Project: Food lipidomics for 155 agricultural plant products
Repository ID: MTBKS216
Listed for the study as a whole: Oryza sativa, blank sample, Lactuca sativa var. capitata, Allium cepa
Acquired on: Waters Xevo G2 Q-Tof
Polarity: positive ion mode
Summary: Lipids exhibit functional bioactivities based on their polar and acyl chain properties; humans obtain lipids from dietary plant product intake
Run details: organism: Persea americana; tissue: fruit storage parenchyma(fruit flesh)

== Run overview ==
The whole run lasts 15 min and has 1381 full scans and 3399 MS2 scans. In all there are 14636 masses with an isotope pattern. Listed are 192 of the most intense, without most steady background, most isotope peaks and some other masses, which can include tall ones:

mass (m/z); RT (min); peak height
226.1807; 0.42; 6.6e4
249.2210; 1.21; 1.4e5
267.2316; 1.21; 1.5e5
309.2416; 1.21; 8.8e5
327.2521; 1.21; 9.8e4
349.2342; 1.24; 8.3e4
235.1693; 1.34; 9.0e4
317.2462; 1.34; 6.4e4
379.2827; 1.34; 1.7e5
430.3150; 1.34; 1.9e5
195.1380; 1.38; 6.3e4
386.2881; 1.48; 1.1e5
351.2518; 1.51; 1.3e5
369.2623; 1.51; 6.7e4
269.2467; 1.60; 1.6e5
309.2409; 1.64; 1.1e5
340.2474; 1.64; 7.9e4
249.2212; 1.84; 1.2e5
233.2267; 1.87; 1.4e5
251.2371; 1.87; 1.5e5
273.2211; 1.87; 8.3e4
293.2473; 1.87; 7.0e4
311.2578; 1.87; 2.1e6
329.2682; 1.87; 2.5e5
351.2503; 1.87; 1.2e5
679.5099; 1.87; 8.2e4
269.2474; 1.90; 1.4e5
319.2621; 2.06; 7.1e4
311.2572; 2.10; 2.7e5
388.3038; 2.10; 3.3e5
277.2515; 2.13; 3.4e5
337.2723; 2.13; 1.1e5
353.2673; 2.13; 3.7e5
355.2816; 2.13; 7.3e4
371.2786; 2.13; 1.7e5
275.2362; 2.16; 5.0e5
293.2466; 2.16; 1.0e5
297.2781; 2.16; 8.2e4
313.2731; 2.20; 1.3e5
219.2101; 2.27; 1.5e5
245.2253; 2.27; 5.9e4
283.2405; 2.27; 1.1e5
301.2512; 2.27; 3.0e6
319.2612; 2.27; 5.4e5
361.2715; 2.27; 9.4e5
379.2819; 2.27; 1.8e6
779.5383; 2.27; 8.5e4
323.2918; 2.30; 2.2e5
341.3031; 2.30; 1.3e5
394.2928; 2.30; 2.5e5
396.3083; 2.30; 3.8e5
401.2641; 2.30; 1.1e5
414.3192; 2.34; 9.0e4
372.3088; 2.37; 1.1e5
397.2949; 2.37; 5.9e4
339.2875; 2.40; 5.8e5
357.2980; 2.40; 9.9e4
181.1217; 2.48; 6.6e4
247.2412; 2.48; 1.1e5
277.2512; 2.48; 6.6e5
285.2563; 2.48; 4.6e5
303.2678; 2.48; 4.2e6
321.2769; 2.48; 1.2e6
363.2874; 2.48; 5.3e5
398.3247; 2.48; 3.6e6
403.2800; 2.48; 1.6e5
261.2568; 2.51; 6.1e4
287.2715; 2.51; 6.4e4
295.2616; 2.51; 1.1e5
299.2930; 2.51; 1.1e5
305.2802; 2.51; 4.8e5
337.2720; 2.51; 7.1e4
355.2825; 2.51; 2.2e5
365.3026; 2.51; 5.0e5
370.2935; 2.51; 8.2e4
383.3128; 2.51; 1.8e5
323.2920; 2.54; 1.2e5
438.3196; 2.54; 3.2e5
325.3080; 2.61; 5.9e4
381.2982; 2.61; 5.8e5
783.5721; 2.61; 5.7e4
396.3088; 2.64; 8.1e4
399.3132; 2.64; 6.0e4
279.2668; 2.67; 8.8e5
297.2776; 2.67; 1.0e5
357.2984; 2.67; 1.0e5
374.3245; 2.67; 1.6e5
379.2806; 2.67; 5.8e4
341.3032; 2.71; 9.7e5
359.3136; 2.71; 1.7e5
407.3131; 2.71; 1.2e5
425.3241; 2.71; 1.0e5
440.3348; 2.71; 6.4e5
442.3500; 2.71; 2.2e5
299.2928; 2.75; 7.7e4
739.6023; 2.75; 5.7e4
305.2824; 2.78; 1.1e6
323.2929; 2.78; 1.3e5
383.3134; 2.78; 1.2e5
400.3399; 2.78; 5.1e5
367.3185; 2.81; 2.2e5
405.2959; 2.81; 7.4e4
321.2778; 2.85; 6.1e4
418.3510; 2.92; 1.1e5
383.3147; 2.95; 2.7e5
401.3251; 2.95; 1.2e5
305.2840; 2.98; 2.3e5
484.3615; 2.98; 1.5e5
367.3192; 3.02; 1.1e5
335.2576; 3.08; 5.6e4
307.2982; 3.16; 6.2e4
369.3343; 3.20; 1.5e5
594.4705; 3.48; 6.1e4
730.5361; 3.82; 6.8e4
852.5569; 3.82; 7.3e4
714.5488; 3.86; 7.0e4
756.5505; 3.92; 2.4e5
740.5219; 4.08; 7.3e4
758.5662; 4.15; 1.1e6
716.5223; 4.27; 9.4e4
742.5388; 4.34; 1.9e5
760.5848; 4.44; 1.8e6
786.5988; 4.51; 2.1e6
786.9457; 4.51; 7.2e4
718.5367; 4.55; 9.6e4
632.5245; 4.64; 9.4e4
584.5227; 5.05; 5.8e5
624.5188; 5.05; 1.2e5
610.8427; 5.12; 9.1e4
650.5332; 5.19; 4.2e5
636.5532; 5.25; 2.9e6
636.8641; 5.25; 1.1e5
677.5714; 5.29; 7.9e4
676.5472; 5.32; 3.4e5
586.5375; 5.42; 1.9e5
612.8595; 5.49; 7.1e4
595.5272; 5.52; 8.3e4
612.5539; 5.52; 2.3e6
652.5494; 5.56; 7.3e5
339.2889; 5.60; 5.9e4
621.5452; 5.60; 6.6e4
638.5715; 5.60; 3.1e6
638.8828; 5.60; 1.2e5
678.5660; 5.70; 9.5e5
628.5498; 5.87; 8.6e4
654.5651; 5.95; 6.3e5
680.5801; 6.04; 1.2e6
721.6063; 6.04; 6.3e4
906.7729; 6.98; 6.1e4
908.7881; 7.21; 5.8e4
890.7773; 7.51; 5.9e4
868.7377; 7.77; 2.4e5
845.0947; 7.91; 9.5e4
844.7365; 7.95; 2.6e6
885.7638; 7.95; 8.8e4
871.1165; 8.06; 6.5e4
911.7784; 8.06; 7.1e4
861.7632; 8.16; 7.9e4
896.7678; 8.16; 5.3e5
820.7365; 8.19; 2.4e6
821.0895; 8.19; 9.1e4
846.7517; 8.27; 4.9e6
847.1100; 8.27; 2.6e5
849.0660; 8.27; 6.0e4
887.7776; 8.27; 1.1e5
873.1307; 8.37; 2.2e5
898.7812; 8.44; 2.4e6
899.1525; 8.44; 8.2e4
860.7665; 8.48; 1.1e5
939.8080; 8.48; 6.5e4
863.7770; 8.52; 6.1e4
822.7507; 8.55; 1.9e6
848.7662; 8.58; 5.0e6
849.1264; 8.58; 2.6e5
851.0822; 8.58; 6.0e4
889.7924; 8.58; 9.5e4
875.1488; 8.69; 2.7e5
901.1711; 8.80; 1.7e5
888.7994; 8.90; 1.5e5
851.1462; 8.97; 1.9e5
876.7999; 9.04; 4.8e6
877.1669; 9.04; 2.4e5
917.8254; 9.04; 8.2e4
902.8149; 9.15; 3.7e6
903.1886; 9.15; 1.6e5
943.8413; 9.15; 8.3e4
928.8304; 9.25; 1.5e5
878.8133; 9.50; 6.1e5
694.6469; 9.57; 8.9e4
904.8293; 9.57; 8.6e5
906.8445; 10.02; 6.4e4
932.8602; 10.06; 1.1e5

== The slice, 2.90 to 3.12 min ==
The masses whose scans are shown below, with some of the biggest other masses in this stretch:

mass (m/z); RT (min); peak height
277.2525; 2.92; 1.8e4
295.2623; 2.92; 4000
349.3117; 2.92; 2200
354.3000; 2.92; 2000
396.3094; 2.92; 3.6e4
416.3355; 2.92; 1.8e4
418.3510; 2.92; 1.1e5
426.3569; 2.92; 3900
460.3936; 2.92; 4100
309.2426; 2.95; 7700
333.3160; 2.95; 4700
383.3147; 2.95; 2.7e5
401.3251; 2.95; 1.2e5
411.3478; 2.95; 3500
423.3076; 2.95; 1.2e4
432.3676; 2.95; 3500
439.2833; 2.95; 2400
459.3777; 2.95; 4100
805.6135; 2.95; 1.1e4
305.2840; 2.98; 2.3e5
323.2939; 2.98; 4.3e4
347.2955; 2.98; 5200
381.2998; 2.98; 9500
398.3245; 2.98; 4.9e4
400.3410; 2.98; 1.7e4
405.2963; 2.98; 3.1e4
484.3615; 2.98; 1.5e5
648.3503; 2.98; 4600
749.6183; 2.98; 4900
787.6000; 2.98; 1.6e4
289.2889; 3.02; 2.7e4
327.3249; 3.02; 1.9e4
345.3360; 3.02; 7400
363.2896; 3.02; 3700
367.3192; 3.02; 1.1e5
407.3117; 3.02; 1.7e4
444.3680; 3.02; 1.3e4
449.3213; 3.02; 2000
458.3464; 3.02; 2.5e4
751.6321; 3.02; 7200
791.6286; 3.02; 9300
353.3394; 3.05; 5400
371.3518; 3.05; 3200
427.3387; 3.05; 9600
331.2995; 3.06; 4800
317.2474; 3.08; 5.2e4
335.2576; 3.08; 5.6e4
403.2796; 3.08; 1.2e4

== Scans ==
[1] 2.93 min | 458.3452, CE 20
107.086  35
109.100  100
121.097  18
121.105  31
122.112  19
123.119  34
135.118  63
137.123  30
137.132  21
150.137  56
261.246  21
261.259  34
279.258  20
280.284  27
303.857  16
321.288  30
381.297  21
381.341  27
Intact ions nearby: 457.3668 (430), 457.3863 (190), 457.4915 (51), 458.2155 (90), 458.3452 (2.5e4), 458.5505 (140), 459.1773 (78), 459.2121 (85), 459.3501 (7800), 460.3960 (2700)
Ion formula probably C25H48NO6+.

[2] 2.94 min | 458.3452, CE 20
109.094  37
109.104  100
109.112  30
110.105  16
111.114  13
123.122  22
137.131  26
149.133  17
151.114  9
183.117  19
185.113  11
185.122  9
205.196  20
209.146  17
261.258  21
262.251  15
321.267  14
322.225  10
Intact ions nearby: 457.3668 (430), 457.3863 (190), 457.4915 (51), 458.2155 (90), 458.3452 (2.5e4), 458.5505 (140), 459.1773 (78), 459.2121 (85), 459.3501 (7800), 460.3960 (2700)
Ion formula probably C25H48NO6+. Some main peaks are unassigned, so the spectrum may be mixed.

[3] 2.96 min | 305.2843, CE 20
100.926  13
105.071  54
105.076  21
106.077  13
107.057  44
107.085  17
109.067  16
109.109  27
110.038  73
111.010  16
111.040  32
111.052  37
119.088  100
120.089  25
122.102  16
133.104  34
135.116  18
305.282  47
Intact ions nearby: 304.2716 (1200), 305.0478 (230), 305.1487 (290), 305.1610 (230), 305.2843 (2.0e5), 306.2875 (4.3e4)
Ion formula probably C21H37O+. A better scan would help confirm this. Some main peaks are unassigned, so the spectrum may be mixed.

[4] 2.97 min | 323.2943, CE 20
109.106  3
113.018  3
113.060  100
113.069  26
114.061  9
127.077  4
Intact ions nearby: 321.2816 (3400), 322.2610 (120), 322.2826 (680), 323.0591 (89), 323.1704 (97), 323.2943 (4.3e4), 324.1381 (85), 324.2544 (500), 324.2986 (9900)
Ion formula probably C21H39O2+. A better scan would help confirm this. Confidence 0.79.
Peaks:
- m/z 113.060 C6H9O2+

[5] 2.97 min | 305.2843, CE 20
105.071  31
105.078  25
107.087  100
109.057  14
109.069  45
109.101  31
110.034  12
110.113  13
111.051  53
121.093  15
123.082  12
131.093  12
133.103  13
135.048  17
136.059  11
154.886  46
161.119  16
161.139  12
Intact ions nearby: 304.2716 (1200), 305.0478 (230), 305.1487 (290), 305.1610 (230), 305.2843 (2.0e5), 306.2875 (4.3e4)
Ion formula probably C21H37O+. Possibly formed in the source. Some main peaks are unassigned, so the spectrum may be mixed.

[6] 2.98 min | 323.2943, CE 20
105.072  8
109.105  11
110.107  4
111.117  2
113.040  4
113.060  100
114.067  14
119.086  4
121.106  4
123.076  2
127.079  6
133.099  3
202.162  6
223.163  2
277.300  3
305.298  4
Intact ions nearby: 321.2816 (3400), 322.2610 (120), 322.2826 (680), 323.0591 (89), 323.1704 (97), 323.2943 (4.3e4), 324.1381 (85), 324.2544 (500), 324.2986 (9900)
Ion formula probably C21H39O2+. A better scan would help confirm this. Confidence 0.79.
Peaks:
- m/z 119.086 C9H11+
- m/z 113.060 C6H9O2+

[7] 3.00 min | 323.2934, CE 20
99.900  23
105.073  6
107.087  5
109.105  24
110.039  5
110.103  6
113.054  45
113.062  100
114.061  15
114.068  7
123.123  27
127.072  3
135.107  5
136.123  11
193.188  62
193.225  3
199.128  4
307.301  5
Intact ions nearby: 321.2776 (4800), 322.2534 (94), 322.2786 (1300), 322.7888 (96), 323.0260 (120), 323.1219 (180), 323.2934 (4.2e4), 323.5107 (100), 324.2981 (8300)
Ion formula probably C21H39O2+. A better scan would help confirm this. Some main peaks are unassigned, so the spectrum may be mixed.

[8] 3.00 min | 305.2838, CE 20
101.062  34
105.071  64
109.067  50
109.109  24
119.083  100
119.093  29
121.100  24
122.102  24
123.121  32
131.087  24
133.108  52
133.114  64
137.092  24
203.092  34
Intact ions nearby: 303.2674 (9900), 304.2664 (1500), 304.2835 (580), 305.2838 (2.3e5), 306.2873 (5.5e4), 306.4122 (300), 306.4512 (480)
Ion formula probably C21H37O+. A better scan would help confirm this. Some main peaks are unassigned, so the spectrum may be mixed.

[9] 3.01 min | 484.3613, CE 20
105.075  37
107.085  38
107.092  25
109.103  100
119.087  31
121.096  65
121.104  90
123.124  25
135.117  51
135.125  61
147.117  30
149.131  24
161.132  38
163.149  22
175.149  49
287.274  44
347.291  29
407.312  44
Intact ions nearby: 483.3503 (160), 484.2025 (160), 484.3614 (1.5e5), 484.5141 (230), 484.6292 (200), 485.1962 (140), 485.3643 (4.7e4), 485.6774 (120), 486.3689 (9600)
Ion formula probably C27H50NO6+. Some main peaks are unassigned, so the spectrum may be mixed.

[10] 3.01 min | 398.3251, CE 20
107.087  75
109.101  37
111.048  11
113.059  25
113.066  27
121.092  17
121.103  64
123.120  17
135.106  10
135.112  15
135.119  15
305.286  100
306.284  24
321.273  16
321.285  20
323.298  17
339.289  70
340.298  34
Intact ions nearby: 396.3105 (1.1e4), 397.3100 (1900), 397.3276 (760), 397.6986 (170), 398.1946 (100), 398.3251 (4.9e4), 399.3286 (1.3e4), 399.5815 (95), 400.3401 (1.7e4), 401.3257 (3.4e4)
Ion formula probably C23H44NO4+. Confidence 0.79.
Peaks:
- m/z 339.289 C21H39O3+ (loss of C2H5NO)
- m/z 305.286 C21H37O+ (loss of C2H7NO3)
- m/z 113.059 C6H9O2+
- m/z 109.101 C8H13+
- m/z 107.087 C8H11+

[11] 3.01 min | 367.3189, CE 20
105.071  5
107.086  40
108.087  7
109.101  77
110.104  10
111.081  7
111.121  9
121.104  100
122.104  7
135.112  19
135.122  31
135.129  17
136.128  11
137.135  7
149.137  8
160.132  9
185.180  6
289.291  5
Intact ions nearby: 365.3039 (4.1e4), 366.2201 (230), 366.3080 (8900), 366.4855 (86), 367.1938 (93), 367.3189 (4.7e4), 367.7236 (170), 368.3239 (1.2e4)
Ion formula probably C23H43O3+. Some main peaks are unassigned, so the spectrum may be mixed.

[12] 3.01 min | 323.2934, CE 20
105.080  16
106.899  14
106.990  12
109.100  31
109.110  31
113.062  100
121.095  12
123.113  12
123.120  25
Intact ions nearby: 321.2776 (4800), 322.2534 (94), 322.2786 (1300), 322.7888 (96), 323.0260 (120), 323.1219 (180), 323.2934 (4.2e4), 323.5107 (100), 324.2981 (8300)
Ion formula probably C21H39O2+. A better scan would help confirm this. Some main peaks are unassigned, so the spectrum may be mixed.

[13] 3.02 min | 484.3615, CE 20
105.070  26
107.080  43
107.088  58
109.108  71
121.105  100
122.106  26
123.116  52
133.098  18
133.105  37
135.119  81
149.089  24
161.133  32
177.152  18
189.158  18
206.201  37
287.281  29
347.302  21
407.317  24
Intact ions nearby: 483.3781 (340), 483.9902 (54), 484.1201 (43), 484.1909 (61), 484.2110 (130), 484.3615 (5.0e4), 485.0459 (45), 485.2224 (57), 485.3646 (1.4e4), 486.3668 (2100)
Ion formula probably C27H50NO6+. Some main peaks are unassigned, so the spectrum may be mixed.

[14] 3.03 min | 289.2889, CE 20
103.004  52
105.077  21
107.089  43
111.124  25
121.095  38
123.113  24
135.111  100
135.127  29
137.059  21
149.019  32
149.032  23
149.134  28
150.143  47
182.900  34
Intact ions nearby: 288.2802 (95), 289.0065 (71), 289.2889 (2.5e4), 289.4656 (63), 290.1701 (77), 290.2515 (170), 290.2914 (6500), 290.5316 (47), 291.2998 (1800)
Ion formula probably C21H37+. Some main peaks are unassigned, so the spectrum may be mixed.

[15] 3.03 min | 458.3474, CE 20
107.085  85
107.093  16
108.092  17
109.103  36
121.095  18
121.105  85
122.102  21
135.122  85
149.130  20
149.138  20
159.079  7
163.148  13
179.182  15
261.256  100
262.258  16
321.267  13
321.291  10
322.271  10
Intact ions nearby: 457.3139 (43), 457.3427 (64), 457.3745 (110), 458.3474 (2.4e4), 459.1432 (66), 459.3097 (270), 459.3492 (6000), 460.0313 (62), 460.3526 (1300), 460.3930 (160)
Fragments with one fitting formula: 163.148 C12H19+, 107.085 C8H11+.

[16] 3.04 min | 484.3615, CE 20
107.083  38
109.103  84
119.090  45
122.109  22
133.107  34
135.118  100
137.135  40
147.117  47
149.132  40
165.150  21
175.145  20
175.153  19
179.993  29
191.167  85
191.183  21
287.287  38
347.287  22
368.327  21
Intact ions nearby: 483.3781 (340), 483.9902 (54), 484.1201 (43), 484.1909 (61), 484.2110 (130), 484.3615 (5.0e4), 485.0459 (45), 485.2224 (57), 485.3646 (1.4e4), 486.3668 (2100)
Ion formula probably C27H50NO6+. A better scan would help confirm this. Some main peaks are unassigned, so the spectrum may be mixed.

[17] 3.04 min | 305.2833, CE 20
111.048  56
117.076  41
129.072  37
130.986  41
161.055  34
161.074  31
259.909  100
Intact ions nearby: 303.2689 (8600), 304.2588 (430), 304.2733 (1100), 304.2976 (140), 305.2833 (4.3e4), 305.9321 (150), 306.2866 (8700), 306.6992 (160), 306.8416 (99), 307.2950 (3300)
Ion formula probably C21H37O+. Possibly formed in the source. Some main peaks are unassigned, so the spectrum may be mixed.

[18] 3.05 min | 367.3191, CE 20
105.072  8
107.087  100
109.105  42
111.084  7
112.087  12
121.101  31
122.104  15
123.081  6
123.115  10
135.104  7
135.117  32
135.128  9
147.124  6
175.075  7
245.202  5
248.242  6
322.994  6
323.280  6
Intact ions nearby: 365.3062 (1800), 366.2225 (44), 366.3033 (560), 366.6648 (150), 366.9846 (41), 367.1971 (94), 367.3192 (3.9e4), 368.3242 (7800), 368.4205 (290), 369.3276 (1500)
Ion formula probably C23H43O3+. Some main peaks are unassigned, so the spectrum may be mixed.

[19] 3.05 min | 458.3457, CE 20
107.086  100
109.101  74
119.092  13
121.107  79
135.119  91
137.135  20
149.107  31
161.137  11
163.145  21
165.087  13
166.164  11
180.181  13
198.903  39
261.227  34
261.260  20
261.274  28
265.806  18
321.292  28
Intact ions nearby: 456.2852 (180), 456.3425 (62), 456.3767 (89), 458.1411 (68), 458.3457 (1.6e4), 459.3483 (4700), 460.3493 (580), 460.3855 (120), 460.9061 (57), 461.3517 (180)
Ion formula probably C25H48NO6+. Some main peaks are unassigned, so the spectrum may be mixed.

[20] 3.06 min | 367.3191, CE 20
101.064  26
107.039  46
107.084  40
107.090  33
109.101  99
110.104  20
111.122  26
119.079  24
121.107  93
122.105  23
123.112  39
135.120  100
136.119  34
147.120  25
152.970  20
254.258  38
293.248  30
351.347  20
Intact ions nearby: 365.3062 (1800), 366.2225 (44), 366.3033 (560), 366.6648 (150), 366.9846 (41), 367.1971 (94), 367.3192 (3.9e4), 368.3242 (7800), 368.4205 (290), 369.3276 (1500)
Fragments with one fitting formula: 109.101 C8H13+.

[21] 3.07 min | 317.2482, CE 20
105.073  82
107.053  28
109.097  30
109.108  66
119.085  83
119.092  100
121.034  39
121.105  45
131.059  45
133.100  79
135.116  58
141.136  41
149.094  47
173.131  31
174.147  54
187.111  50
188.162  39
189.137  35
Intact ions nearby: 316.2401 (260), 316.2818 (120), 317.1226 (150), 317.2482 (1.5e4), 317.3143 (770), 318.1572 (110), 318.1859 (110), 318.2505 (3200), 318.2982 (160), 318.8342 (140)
Ion formula probably C21H33O2+. This ion alone may not settle the call. Some main peaks are unassigned, so the spectrum may be mixed.

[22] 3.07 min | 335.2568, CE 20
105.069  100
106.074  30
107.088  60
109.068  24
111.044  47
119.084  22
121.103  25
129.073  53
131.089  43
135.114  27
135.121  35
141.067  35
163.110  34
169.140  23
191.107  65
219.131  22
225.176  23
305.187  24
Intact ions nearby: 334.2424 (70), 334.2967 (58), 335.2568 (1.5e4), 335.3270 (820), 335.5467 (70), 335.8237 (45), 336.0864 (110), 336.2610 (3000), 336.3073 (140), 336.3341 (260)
Ion formula probably C21H35O3+. Some main peaks are unassigned, so the spectrum may be mixed.

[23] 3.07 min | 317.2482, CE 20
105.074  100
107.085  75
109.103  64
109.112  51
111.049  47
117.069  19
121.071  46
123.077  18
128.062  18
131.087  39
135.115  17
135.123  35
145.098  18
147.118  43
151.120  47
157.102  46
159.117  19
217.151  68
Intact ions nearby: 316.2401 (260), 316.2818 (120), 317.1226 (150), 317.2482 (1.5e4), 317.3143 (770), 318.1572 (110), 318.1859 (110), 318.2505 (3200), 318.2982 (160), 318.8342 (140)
Ion formula probably C21H33O2+. This ion alone may not settle the call. Some main peaks are unassigned, so the spectrum may be mixed.

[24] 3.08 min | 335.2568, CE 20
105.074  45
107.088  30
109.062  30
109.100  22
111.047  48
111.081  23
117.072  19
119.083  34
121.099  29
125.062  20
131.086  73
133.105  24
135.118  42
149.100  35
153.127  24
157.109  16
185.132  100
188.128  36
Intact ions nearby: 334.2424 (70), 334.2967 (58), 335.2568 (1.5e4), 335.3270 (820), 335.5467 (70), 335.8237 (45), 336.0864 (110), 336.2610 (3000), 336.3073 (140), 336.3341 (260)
Ion formula probably C21H35O3+. Some main peaks are unassigned, so the spectrum may be mixed.

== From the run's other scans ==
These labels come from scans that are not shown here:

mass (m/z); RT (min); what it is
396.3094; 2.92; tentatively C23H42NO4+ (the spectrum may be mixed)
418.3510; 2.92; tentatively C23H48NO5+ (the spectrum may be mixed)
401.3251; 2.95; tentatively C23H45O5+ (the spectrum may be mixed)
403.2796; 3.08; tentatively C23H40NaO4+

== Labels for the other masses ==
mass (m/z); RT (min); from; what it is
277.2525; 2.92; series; likely an ethoxylated polymer, one of a series with steps of C2H4O
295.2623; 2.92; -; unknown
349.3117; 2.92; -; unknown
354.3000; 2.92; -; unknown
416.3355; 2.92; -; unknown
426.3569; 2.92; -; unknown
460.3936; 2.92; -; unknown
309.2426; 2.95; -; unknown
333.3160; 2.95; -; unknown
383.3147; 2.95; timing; probably [M+H-H2O]+ of the molecule that gives 401.3251 (tentatively C23H44O5)
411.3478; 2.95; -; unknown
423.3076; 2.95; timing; probably [M+Na]+ of the molecule that gives 401.3251 (tentatively C23H44O5)
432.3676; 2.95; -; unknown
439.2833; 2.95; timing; probably [M+K]+ of the molecule that gives 401.3251 (tentatively C23H44O5)
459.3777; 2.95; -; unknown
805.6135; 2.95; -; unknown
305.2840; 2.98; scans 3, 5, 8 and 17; tentatively C21H37O+ (the spectrum may be mixed)
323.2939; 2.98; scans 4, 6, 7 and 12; tentatively C21H39O2+
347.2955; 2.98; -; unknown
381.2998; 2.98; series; likely an ethoxylated polymer, one of a series with steps of C2H4O
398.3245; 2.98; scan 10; tentatively C23H44NO4+
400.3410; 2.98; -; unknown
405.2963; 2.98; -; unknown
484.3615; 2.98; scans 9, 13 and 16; tentatively C27H50NO6+ (the spectrum may be mixed)
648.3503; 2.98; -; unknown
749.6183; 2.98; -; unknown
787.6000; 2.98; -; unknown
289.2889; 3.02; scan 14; tentatively C21H37+ (the spectrum may be mixed)
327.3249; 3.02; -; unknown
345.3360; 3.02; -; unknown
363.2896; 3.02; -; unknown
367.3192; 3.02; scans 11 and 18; tentatively C23H43O3+ (the spectrum may be mixed)
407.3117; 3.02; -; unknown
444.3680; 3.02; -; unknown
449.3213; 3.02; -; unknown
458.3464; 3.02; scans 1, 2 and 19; tentatively C25H48NO6+
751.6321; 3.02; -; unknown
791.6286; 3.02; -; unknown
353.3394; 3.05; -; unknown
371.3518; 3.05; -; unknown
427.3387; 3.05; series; likely an ethoxylated polymer, one of a series with steps of C2H4O
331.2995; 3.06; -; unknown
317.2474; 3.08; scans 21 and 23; tentatively C21H33O2+ (the spectrum may be mixed)
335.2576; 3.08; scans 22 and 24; tentatively C21H35O3+ (the spectrum may be mixed)

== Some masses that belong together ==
- At 2.95 min, 4 masses probably come from one molecule, C23H44O5: 401.3251 [M+H]+, 423.3076 [M+Na]+, 439.2833 [M+K]+ and 383.3147 [M+H-H2O]+.